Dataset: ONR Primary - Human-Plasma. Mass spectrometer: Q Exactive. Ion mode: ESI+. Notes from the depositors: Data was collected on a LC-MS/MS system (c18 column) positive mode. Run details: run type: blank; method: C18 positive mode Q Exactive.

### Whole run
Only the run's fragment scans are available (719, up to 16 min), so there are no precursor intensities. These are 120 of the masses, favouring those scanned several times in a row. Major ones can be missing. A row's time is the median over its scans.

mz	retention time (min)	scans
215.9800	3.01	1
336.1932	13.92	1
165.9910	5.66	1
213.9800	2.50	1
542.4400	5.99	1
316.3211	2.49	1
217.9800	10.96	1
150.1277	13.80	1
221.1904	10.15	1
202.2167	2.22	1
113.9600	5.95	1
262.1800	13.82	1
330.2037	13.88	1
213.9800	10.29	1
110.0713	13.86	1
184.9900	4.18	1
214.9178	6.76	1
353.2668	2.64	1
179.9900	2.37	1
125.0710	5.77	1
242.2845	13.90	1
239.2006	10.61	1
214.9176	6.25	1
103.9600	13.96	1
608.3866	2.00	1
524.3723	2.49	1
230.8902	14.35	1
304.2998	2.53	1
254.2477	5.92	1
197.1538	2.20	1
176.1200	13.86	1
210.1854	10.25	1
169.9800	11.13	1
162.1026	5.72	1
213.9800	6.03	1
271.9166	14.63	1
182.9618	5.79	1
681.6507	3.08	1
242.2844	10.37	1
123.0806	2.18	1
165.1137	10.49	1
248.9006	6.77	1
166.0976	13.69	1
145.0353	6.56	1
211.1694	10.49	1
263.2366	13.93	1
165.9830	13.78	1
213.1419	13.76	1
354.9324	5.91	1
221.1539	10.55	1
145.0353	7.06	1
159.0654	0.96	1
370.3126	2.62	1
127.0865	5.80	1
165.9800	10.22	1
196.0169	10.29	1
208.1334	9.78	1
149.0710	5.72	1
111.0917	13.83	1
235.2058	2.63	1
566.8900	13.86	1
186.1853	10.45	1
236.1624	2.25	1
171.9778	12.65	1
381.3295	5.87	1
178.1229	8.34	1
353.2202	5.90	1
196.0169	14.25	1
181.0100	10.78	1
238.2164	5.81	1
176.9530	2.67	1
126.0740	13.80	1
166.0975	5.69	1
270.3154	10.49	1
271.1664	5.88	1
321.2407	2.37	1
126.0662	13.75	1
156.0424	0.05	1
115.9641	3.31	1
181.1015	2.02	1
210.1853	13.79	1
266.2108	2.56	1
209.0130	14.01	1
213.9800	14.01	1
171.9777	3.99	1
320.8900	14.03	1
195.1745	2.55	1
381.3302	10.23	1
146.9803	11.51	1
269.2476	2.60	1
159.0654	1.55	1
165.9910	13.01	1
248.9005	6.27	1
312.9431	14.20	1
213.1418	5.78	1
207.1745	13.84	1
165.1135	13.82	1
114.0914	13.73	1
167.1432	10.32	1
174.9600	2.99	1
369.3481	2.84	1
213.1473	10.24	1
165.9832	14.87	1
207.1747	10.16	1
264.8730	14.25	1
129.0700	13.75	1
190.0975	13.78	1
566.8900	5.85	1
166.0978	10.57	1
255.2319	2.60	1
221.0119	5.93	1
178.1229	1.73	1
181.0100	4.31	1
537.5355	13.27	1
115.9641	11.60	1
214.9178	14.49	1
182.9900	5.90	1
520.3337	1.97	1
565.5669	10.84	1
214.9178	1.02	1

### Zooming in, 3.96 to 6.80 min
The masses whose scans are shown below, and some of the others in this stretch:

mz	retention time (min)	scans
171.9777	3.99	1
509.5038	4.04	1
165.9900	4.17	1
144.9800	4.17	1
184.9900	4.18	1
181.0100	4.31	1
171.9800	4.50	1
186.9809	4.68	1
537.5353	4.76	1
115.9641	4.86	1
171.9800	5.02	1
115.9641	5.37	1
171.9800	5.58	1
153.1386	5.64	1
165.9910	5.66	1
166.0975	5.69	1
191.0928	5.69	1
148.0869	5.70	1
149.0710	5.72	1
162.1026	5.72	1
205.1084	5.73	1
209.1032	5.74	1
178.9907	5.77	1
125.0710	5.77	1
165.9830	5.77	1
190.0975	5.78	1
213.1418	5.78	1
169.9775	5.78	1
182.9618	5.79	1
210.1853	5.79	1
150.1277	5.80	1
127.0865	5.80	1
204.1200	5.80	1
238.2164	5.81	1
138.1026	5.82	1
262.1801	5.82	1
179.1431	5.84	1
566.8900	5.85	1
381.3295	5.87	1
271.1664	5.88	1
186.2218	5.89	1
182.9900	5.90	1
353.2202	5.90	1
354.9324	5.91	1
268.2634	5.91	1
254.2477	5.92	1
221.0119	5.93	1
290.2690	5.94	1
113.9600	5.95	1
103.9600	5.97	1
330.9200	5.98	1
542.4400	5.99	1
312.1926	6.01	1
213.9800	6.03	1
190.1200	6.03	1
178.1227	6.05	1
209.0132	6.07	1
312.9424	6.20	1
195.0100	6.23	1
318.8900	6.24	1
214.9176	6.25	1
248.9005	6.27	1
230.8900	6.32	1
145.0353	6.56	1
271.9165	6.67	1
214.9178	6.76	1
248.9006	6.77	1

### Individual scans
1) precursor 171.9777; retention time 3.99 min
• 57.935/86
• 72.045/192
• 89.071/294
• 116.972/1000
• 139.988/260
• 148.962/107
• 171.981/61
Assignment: Unassigned.

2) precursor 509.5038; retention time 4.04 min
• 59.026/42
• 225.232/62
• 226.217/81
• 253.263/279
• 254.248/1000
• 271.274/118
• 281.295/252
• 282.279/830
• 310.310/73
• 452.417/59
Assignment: C32H65N2O2+; most likely C32H64N2O2 as [M+H]+. No structure assigned. Class: Fatty Acyls.
Ranked candidates for C32H64N2O2 [M+H]+:
  N-[2-(tetradecanoylamino)ethyl]hexadecanamide, CCCCCCCCCCCCCCCC(=O)NCCNC(=O)CCCCCCCCCCCCC 0.50
  none of these 0.50
Annotated peaks:
  310.310 C20H40NO+
  282.279 C18H36NO+
  281.295 C18H37N2+
  271.274 C16H35N2O+
  254.248 C16H32NO+
  253.263 C16H33N2+
  226.217 C14H28NO+
  225.232 C14H29N2+

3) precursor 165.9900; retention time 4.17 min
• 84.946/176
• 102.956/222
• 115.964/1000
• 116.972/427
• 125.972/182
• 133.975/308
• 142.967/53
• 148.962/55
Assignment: Reads as inorganic or metal-containing ion.

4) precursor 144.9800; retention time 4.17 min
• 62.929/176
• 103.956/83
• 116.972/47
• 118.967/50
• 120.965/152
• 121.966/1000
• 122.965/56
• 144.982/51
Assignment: Reads as inorganic or metal-containing ion.

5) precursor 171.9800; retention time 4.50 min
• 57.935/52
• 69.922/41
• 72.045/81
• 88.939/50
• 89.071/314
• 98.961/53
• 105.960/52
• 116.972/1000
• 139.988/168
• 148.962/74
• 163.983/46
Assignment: Not annotated.

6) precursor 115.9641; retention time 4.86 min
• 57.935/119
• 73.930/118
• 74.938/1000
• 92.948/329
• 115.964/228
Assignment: Reads as inorganic or metal-containing ion.

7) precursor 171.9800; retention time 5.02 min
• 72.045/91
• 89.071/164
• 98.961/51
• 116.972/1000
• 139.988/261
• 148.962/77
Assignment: Unassigned.

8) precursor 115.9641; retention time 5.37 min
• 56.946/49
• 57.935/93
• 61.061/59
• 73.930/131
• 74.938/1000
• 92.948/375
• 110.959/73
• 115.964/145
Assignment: Reads as inorganic or metal-containing ion.

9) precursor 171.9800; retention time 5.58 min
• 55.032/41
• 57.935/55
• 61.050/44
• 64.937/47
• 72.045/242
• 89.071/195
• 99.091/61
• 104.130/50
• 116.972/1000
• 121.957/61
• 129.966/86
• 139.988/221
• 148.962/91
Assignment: Unknown.

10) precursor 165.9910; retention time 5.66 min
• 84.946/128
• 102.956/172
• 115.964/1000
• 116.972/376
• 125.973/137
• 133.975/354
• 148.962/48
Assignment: Reads as inorganic or metal-containing ion.

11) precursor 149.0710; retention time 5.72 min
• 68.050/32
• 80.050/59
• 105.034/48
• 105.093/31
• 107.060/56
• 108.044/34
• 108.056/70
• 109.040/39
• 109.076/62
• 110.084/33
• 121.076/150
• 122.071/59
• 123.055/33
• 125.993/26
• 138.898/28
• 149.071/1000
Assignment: Composition C8H9N2O+; not identified further. Possibly formed in the source.
Annotated peaks:
  149.071 C8H9N2O+ (precursor)
  123.055 C6H7N2O+ (C2H2 lost)
  121.076 C7H9N2+ (CO lost)
  109.040 C5H5N2O+ (C3H4 lost)
  108.044 C6H6NO+ (C2H3N lost)
  107.060 C6H7N2+ (C2H2O lost)
  105.034 C7H5O+ (CH4N2 lost)
  80.050 C5H6N+ (C3H3NO lost)
  68.050 C4H6N+ (C4H3NO lost)

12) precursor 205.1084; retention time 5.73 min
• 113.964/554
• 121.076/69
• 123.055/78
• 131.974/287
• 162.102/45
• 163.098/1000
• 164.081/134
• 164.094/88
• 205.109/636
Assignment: Composition C10H13N4O+; not identified further. Another ion of the same compound would help confirm this.
Annotated peaks:
  205.109 C10H13N4O+ (precursor)
  164.081 C8H10N3O+ (C2H3N lost)
  163.098 C8H11N4+ (C2H2O lost)
  162.102 C9H12N3+ (HNCO lost)
  123.055 C6H7N2O+ (C4H6N2 lost)
  121.076 C7H9N2+ (C3H4N2O lost)

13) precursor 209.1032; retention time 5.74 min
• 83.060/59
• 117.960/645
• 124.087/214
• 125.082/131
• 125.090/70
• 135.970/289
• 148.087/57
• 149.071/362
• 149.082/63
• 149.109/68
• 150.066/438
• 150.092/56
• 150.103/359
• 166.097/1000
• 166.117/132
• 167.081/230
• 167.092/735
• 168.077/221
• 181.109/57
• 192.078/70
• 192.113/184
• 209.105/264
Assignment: Composition C9H13N4O2+; not identified further.
Annotated peaks:
  209.105 C9H13N4O2+ (precursor)
  181.109 C8H13N4O+ (CO lost)
  168.077 C7H10N3O2+ (C2H3N lost)
  167.081 C8H11N2O2+ (CH2N2 lost)
  166.097 C8H12N3O+ (HNCO lost)
  150.103 C8H12N3+ (CHNO2 lost)
  150.066 C7H8N3O+ (C2H5NO lost)
  149.082 C7H9N4+ (C2H4O2 lost)
  149.071 C8H9N2O+ (CH4N2O lost)
  148.087 C8H10N3+ (CH3NO2 lost)
  125.082 C5H9N4+ (C4H4O2 lost)
  124.087 C6H10N3+ (C3H3NO2 lost)
  83.060 C4H7N2+

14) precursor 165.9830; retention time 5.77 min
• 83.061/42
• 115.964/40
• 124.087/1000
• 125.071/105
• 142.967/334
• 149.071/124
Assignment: Reads as inorganic or metal-containing ion. This scan alone may not settle the call.

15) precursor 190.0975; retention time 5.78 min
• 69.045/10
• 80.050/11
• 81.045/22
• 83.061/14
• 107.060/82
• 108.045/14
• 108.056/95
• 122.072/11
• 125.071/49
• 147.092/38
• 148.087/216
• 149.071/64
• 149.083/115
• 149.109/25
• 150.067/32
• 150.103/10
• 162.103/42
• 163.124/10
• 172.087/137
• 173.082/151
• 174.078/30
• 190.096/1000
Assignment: C10H12N3O+; most likely C10H11N3O as [M+H]+. No structure assigned.
Ranked candidates for C10H11N3O [M+H]+:
  Cc1cc(C)n2c(=O)cc(C)nc2n1 (in silico) 0.10
  none of these 0.90
Annotated peaks:
  190.096 C10H12N3O+ (precursor)
  174.078 C10H10N2O+•
  172.087 C10H10N3+ (H2O lost)
  162.103 C9H12N3+ (CO lost)
  150.067 C7H8N3O+ (C3H4 lost)
  149.083 C9H11NO+•
  149.071 C8H9N2O+ (C2H3N lost)
  148.087 C8H10N3+ (C2H2O lost)
  147.092 C9H11N2+ (HNCO lost)
  125.071 C6H9N2O+ (C4H3N lost)
  122.072 C6H8N3+ (C4H4O lost)
  108.056 C5H6N3+ (C5H6O lost)
  108.045 C6H6NO+ (C4H6N2 lost)
  107.060 C6H7N2+ (C4H5NO lost)
  83.061 C4H7N2+
  81.045 C4H5N2+
  80.050 C5H6N+
  69.045 C3H5N2+

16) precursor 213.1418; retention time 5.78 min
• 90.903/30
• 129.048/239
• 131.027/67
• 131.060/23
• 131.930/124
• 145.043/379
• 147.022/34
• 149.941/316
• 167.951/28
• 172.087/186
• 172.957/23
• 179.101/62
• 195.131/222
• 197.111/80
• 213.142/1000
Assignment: Mass differences fit H2O to 195.131.

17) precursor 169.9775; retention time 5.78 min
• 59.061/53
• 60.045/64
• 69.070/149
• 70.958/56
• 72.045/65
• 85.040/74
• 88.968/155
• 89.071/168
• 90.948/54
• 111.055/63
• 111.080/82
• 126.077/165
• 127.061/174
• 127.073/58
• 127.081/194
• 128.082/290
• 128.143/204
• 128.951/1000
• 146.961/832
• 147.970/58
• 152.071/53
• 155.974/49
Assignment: Reads as iron adduct ion (FeC4H6N2O2+). This scan alone may not settle the call.

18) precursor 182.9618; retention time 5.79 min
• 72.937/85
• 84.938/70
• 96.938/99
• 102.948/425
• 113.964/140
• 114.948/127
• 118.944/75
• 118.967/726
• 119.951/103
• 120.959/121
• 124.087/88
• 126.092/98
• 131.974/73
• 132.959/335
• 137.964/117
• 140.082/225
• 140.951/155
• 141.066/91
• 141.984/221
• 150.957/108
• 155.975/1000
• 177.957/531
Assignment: Reads as inorganic or metal-containing ion.

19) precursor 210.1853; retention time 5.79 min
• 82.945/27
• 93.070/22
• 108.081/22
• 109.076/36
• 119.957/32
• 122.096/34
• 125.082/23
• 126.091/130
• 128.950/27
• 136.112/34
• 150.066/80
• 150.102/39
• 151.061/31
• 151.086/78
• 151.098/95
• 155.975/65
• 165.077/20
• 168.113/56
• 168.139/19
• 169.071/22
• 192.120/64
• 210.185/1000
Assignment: Best ion formula, uncertain: C13H24NO+.

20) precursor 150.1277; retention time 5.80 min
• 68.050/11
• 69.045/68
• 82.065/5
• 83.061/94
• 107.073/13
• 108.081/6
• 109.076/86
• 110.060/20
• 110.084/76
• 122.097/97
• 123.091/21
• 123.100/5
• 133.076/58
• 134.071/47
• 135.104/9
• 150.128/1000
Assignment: Composition C10H16N+; not identified further.

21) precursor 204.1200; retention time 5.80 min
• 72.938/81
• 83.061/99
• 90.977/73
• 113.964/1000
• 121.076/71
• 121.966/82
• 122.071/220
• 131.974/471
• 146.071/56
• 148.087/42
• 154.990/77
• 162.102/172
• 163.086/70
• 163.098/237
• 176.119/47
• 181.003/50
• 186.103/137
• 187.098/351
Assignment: No confident match or formula.

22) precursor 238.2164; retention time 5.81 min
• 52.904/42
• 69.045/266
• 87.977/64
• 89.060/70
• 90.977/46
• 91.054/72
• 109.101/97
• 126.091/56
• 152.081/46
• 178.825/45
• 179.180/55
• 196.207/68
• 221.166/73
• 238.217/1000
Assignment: Best ion formula, uncertain: C15H28NO+. This scan alone may not settle the call.

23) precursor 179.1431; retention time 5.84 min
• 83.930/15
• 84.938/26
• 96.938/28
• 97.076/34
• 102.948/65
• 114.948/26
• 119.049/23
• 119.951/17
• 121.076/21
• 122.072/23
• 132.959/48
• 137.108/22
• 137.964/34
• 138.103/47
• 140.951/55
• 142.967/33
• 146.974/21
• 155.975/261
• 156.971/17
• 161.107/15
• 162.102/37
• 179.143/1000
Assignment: Unassigned.

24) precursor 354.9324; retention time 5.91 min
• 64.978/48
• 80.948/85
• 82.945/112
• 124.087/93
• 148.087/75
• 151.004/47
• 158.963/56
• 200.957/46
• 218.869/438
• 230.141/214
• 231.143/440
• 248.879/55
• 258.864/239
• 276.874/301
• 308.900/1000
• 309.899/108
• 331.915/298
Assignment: Reads as inorganic or metal-containing ion.

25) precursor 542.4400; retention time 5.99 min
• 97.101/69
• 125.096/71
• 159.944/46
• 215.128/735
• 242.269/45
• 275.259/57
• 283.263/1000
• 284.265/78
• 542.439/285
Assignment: Best ion formula, uncertain: C31H60NO6+.
Ranked candidates for C31H60NO6 [M]+:
  CCCCCCCCCCCCCCCC(=O)OCC[N+](C)(C)CCOC(=O)CCCCCCCC(=O)O (in silico) 0.15
  none of these 0.85
Annotated peaks:
  542.439 C31H60NO6+ (precursor)
  283.263 C18H35O2+
  275.259 C16H35O3+
  215.128 C11H19O4+
  125.096 C8H13O+
  97.101 C7H13+

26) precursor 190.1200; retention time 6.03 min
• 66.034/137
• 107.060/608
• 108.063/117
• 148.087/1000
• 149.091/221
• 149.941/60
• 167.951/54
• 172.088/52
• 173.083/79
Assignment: No confident match or formula.

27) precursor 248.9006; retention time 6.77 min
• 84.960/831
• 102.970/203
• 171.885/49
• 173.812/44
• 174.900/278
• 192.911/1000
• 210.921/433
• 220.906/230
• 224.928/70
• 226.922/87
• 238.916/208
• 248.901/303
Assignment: Reads as inorganic or metal-containing ion.

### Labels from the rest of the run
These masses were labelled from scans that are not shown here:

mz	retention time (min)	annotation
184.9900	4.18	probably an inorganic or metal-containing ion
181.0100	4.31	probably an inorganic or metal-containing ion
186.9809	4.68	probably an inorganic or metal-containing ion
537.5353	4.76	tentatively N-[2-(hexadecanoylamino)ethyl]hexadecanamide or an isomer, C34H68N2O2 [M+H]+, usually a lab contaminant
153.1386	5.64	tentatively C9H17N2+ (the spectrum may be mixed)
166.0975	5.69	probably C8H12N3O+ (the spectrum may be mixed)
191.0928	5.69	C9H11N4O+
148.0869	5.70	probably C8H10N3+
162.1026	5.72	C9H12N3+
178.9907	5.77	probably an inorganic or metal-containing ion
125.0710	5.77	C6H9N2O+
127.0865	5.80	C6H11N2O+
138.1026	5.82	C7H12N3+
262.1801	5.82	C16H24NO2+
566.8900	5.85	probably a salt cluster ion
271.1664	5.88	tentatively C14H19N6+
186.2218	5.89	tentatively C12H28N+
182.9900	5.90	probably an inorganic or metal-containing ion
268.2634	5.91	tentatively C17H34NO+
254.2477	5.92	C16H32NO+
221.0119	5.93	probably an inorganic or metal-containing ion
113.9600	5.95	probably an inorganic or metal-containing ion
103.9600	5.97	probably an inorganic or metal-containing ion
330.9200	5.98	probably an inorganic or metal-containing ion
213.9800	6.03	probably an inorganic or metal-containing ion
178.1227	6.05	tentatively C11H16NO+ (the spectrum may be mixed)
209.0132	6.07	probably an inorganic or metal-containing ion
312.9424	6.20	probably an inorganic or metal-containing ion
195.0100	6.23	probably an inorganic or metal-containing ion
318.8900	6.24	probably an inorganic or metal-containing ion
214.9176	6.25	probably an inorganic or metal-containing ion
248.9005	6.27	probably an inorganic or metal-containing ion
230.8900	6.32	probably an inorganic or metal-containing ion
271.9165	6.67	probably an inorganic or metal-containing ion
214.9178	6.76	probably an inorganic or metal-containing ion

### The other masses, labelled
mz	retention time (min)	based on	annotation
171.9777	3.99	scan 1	no label
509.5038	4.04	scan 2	probably C32H64N2O2 [M+H]+
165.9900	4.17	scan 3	probably an inorganic or metal-containing ion
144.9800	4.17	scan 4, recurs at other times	probably an inorganic or metal-containing ion (perhaps background, or a peak's tail)
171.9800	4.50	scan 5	no label
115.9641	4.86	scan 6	probably an inorganic or metal-containing ion
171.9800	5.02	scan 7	no label
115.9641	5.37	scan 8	probably an inorganic or metal-containing ion
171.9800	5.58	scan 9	no label
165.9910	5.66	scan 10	probably an inorganic or metal-containing ion
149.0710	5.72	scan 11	C8H9N2O+
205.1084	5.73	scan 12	probably C10H13N4O+
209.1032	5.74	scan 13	C9H13N4O2+
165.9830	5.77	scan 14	probably an inorganic or metal-containing ion
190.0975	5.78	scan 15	probably C10H11N3O [M+H]+
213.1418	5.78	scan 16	no label
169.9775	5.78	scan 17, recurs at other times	probably an iron adduct ion (perhaps background, or a peak's tail)
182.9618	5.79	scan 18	probably an inorganic or metal-containing ion
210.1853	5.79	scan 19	tentatively C13H24NO+
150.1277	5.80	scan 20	probably C10H16N+
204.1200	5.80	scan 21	no label
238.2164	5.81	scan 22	tentatively C15H28NO+
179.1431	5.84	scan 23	no label
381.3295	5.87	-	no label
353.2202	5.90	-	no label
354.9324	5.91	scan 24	probably an inorganic or metal-containing ion
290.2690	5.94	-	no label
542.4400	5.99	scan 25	tentatively C31H60NO6+
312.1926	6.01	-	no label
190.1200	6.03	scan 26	no label
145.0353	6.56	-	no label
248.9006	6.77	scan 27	probably an inorganic or metal-containing ion